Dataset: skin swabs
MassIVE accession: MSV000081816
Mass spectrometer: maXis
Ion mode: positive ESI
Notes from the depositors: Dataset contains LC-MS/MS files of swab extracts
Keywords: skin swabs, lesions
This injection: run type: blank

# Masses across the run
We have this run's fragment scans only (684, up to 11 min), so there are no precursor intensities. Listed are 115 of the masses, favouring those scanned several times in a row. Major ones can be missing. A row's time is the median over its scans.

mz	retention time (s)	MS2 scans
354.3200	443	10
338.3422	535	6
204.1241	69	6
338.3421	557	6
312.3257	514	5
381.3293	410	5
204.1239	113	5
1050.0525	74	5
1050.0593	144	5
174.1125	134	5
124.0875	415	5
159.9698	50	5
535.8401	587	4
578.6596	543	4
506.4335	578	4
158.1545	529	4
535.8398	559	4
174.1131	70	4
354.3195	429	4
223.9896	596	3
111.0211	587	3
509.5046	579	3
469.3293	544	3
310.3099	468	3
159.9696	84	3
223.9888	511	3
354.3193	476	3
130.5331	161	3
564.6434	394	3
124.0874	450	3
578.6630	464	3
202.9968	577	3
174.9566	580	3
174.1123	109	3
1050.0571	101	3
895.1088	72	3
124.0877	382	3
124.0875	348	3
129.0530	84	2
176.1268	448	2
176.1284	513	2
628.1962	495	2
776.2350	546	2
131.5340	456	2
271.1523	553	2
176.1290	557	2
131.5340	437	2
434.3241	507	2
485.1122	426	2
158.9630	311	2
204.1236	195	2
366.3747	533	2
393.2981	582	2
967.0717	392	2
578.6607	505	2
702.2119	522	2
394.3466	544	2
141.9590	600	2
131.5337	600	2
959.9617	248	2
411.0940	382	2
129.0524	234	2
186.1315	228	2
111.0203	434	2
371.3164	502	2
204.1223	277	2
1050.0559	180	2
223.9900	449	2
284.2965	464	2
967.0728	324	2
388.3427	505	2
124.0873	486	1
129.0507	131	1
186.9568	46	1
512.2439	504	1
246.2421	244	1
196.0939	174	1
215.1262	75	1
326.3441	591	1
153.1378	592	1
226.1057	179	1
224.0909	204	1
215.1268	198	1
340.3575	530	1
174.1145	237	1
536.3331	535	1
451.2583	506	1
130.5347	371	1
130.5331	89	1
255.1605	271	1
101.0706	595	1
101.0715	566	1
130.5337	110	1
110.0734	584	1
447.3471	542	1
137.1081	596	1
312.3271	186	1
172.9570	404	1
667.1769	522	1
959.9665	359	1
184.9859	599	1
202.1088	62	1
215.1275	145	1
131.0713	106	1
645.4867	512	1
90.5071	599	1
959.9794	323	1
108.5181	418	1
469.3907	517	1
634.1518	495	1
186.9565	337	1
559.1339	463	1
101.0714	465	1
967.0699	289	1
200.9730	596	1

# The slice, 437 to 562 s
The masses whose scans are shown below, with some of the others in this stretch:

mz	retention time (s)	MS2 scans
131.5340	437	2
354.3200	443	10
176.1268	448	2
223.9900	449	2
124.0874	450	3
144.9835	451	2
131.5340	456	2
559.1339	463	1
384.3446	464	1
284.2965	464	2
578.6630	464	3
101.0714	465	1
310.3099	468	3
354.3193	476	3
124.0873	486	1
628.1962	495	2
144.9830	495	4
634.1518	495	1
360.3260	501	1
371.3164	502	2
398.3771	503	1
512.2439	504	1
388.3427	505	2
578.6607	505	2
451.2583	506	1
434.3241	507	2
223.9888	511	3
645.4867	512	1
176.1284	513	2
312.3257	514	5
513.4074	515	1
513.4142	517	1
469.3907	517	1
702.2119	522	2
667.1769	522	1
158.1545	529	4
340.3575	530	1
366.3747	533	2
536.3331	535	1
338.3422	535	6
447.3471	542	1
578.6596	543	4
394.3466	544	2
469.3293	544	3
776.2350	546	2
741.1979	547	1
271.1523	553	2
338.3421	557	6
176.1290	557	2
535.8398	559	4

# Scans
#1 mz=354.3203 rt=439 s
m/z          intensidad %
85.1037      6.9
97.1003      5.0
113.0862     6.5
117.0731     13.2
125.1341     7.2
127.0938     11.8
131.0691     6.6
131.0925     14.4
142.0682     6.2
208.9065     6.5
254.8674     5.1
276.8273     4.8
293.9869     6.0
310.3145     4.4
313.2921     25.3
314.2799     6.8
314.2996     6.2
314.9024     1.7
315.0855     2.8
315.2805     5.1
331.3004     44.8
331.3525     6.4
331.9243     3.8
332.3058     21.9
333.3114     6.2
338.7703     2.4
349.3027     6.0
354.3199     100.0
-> No confident match or formula.

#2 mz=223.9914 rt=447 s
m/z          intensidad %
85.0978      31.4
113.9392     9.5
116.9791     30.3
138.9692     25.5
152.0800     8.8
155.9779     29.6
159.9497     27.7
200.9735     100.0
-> Tentative composition C5H3N3NaO6+. Some main peaks are unassigned, so the spectrum may be mixed.

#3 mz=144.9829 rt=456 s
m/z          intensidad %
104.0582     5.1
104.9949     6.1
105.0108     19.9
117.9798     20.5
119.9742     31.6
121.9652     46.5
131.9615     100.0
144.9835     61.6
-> Tentative composition C5H2N2NaS+. This scan alone may not settle the call. Some main peaks are unassigned, so the spectrum may be mixed.

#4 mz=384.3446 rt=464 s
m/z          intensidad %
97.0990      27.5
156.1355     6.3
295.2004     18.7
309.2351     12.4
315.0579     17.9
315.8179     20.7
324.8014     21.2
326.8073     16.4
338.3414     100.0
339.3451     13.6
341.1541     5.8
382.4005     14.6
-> Tentative composition C23H46NO3+. This scan alone may not settle the call.

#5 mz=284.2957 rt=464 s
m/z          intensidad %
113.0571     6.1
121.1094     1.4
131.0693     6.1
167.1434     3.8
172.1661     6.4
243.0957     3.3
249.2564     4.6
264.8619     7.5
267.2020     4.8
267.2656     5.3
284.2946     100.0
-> Tentative composition C18H38NO+. This scan alone may not settle the call.

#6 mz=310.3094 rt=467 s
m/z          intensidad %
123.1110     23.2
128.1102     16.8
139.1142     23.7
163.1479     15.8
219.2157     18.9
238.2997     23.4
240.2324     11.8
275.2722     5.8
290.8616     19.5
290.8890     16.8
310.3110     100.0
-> Tentative composition C20H40NO+. This scan alone may not settle the call.

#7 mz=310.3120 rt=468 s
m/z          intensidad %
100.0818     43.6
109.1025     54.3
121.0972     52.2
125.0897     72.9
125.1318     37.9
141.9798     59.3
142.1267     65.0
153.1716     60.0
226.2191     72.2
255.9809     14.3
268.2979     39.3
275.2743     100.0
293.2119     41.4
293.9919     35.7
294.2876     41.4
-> Tentative composition C20H40NO+. This scan alone may not settle the call.

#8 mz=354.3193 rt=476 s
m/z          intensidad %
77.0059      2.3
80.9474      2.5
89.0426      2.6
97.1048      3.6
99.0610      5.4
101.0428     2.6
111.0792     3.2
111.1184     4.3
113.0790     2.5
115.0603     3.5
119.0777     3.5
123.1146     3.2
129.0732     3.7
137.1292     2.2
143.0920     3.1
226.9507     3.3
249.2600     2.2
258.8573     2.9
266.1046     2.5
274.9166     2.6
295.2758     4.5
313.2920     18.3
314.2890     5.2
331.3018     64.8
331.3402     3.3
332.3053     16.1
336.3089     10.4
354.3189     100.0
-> Neutral losses: H2O to 336.3089.

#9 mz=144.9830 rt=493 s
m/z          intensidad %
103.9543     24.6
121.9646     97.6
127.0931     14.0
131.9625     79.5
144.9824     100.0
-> Likely chromium adduct ion: CrC2H7NO3+.

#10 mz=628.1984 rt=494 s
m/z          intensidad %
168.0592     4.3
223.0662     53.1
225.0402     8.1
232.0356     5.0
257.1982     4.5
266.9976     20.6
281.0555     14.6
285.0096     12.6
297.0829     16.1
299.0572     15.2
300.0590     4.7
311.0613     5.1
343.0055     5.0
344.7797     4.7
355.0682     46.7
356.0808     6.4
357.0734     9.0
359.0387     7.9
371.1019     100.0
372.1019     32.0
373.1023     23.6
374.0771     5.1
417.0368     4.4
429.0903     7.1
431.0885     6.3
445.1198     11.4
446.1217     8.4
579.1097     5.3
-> Likely siloxane background ion.

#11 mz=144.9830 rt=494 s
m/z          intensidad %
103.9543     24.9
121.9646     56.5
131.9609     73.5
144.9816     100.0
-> Likely chromium adduct ion: CrC2H7NO3+.

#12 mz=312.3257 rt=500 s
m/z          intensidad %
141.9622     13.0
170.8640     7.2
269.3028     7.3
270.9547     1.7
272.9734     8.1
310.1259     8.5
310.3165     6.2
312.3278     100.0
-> Tentative composition C20H42NO+. This scan alone may not settle the call.

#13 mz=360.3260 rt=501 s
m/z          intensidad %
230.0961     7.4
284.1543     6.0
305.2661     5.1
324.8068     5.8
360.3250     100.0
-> Tentative composition C22H43NNaO+. This ion alone may not settle the call.

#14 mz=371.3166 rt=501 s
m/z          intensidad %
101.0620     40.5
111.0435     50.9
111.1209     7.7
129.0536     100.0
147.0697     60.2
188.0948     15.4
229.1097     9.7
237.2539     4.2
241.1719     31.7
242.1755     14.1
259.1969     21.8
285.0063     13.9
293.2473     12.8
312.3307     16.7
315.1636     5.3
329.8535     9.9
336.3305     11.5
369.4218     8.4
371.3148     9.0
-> Composition C22H43O4+; not identified further. This scan alone may not settle the call. Some main peaks are unassigned, so the spectrum may be mixed.

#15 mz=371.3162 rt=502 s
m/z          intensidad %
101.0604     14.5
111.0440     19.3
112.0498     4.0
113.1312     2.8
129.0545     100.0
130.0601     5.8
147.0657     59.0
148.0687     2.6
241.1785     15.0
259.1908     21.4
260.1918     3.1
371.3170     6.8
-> C22H42O4, [M+H]+: Di(2-ethylhexyl) adipate or an isomer (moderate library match). C(CC)(CCCC)COC(=O)CCCCC(=O)OCC(CC)CCCC.
Assigned peaks:
- 101.0604 C5H9O2+
- 111.0440 C6H7O2+
- 129.0545 C6H9O3+
- 147.0657 C6H11O4+
- 241.1785 C14H25O3+
- 259.1908 C14H27O4+
- 371.3170 C22H43O4+ (precursor)

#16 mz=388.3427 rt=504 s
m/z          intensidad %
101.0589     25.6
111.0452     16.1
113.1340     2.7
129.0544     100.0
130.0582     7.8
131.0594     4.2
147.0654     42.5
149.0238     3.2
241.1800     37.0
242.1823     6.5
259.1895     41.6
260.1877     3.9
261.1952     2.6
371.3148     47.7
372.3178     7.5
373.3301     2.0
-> Comes out with scan 15, and the two masses fit one molecule, C22H42O4, as [M+H]+ there and [M+NH4]+ here. Likely Di(2-ethylhexyl) adipate, CCCCC(CC)COC(=O)CCCCC(=O)OCC(CC)CCCC (C22H42O4, [M+NH4]+). Class: Fatty Acyls.
Structure candidates for C22H42O4 [M+NH4]+, most likely first:
- 0.83 Di(2-ethylhexyl) adipate, CCCCC(CC)COC(=O)CCCCC(=O)OCC(CC)CCCC
- 0.07 Dioctyl adipate, CCCCCCCCOC(=O)CCCCC(=O)OCCCCCCCC
- 0.10 not listed
Assigned peaks:
- 101.0589 C5H9O2+
- 111.0452 C6H7O2+
- 129.0544 C6H9O3+
- 147.0654 C6H11O4+
- 259.1895 C14H27O4+ from *OC(=O)CCCCC(=O)OCC(CC)CCCC
- 371.3148 C22H43O4+

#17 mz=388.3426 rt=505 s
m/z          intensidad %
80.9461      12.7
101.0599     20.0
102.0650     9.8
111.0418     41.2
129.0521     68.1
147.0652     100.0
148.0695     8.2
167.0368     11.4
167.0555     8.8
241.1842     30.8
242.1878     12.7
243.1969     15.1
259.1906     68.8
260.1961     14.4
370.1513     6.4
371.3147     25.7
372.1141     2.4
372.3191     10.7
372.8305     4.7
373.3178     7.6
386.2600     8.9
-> Appears at about the same time as scan 15, and the two masses fit one molecule, C22H42O4, as [M+H]+ there and [M+NH4]+ here. Tentatively Di(2-ethylhexyl) adipate, CCCCC(CC)COC(=O)CCCCC(=O)OCC(CC)CCCC (C22H42O4, [M+NH4]+). Class: Fatty Acyls.
Structure candidates for C22H42O4 [M+NH4]+, most likely first:
- 0.70 Di(2-ethylhexyl) adipate, CCCCC(CC)COC(=O)CCCCC(=O)OCC(CC)CCCC
- 0.13 Dioctyl adipate, CCCCCCCCOC(=O)CCCCC(=O)OCCCCCCCC
- 0.03 bis(6-methylheptyl) hexanedioate, CC(C)CCCCCOC(=O)CCCCC(=O)OCCCCCC(C)C
- 0.03 bis(2,2,4-trimethylpentyl) hexanedioate, CC(C)CC(C)(C)COC(=O)CCCCC(=O)OCC(C)(C)CC(C)C
- 0.11 not listed
Assigned peaks:
- 101.0599 C5H9O2+
- 147.0652 C6H11O4+
- 243.1969 C14H27O3+
- 259.1906 C14H27O4+
- 371.3147 C22H43O4+

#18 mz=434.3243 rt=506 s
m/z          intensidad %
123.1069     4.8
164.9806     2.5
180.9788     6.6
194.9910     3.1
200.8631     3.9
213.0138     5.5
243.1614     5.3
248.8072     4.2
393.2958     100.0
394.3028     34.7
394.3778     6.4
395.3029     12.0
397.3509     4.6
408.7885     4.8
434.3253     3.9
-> Tentative composition C24H45NNaO4+. This ion alone may not settle the call.
Assigned peaks:
- 243.1614 C13H23O4+
- 434.3253 C24H45NNaO4+ (precursor)

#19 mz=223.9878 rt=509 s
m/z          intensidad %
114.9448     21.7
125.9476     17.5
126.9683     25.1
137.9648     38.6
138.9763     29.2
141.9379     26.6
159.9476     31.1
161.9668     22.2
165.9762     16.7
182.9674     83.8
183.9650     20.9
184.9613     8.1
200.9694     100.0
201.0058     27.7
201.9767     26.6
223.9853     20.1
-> Likely inorganic or metal-containing ion. This scan alone may not settle the call.

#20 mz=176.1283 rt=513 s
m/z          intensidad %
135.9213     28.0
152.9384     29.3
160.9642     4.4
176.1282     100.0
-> Tentative composition C8H18NO3+.

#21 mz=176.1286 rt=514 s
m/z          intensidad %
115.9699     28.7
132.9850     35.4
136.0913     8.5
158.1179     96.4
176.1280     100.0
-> Likely formula C8H17NO3 ([M+H]+, ion C8H18NO3+).
Structure candidates for C8H17NO3 [M+H]+, most likely first:
- 0.15 Desosamine, CC(O)CC(C(O)C=O)N(C)C
- 0.85 not listed
Assigned peaks:
- 158.1179 C8H16NO2+
- 176.1280 C8H18NO3+ (precursor)

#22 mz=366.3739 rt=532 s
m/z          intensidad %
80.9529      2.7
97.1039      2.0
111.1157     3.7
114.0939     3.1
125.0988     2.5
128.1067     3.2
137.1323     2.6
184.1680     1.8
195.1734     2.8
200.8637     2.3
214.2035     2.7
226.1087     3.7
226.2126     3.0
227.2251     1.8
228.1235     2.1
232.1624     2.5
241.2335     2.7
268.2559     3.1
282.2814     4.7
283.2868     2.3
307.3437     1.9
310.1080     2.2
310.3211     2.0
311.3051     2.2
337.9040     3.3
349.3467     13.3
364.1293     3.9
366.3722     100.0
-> Tentative composition C24H48NO+.

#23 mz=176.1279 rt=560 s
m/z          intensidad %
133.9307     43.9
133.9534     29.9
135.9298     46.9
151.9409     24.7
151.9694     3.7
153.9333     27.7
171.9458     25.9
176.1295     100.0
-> Tentative composition C8H18NO3+. Some main peaks are unassigned, so the spectrum may be mixed.

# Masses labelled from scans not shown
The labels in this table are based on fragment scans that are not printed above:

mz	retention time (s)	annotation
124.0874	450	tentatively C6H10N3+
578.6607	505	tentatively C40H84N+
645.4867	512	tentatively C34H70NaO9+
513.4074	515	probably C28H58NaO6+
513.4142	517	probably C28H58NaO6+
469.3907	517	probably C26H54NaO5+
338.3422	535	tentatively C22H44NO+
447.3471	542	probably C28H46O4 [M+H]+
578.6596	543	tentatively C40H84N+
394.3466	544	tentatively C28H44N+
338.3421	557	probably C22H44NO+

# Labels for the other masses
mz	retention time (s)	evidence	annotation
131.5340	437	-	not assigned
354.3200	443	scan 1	not assigned
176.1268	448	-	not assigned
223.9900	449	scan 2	tentatively C5H3N3NaO6+ (the spectrum may be mixed)
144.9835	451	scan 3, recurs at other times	tentatively C5H2N2NaS+ (the spectrum may be mixed) (perhaps background, or a peak's tail)
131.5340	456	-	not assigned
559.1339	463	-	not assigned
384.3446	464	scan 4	tentatively C23H46NO3+
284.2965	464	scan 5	tentatively C18H38NO+
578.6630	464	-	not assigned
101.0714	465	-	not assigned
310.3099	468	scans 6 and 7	tentatively C20H40NO+
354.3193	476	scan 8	not assigned
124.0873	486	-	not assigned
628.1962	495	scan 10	probably a siloxane background ion
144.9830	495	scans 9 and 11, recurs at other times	probably a chromium adduct ion (perhaps background, or a peak's tail)
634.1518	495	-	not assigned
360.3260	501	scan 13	tentatively C22H43NNaO+
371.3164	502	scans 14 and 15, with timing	probably [M+H]+ of the molecule that gives 388.3427 (likely Di(2-ethylhexyl) adipate), usually a lab contaminant
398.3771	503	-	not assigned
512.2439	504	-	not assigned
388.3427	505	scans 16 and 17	likely Di(2-ethylhexyl) adipate, C22H42O4 [M+NH4]+, usually a lab contaminant
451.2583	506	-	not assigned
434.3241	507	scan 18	tentatively C24H45NNaO4+
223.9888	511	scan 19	probably an inorganic or metal-containing ion
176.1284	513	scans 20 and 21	probably C8H17NO3 [M+H]+
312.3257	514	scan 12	tentatively C20H42NO+
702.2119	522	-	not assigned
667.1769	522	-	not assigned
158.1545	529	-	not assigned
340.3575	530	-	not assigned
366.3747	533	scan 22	tentatively C24H48NO+
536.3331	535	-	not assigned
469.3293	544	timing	probably [M+Na]+ of the molecule that gives 447.3471 (C28H46O4)
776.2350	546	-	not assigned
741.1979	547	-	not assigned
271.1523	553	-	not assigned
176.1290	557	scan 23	tentatively C8H18NO3+ (the spectrum may be mixed)
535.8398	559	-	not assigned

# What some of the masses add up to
- At 505 s, 2 masses probably come from one molecule, likely Di(2-ethylhexyl) adipate (C22H42O4), usually a lab contaminant: 388.3427 [M+NH4]+ and 371.3164 [M+H]+.
- At 542 s, 2 masses probably come from one molecule, C28H46O4: 447.3471 [M+H]+ and 469.3293 [M+Na]+.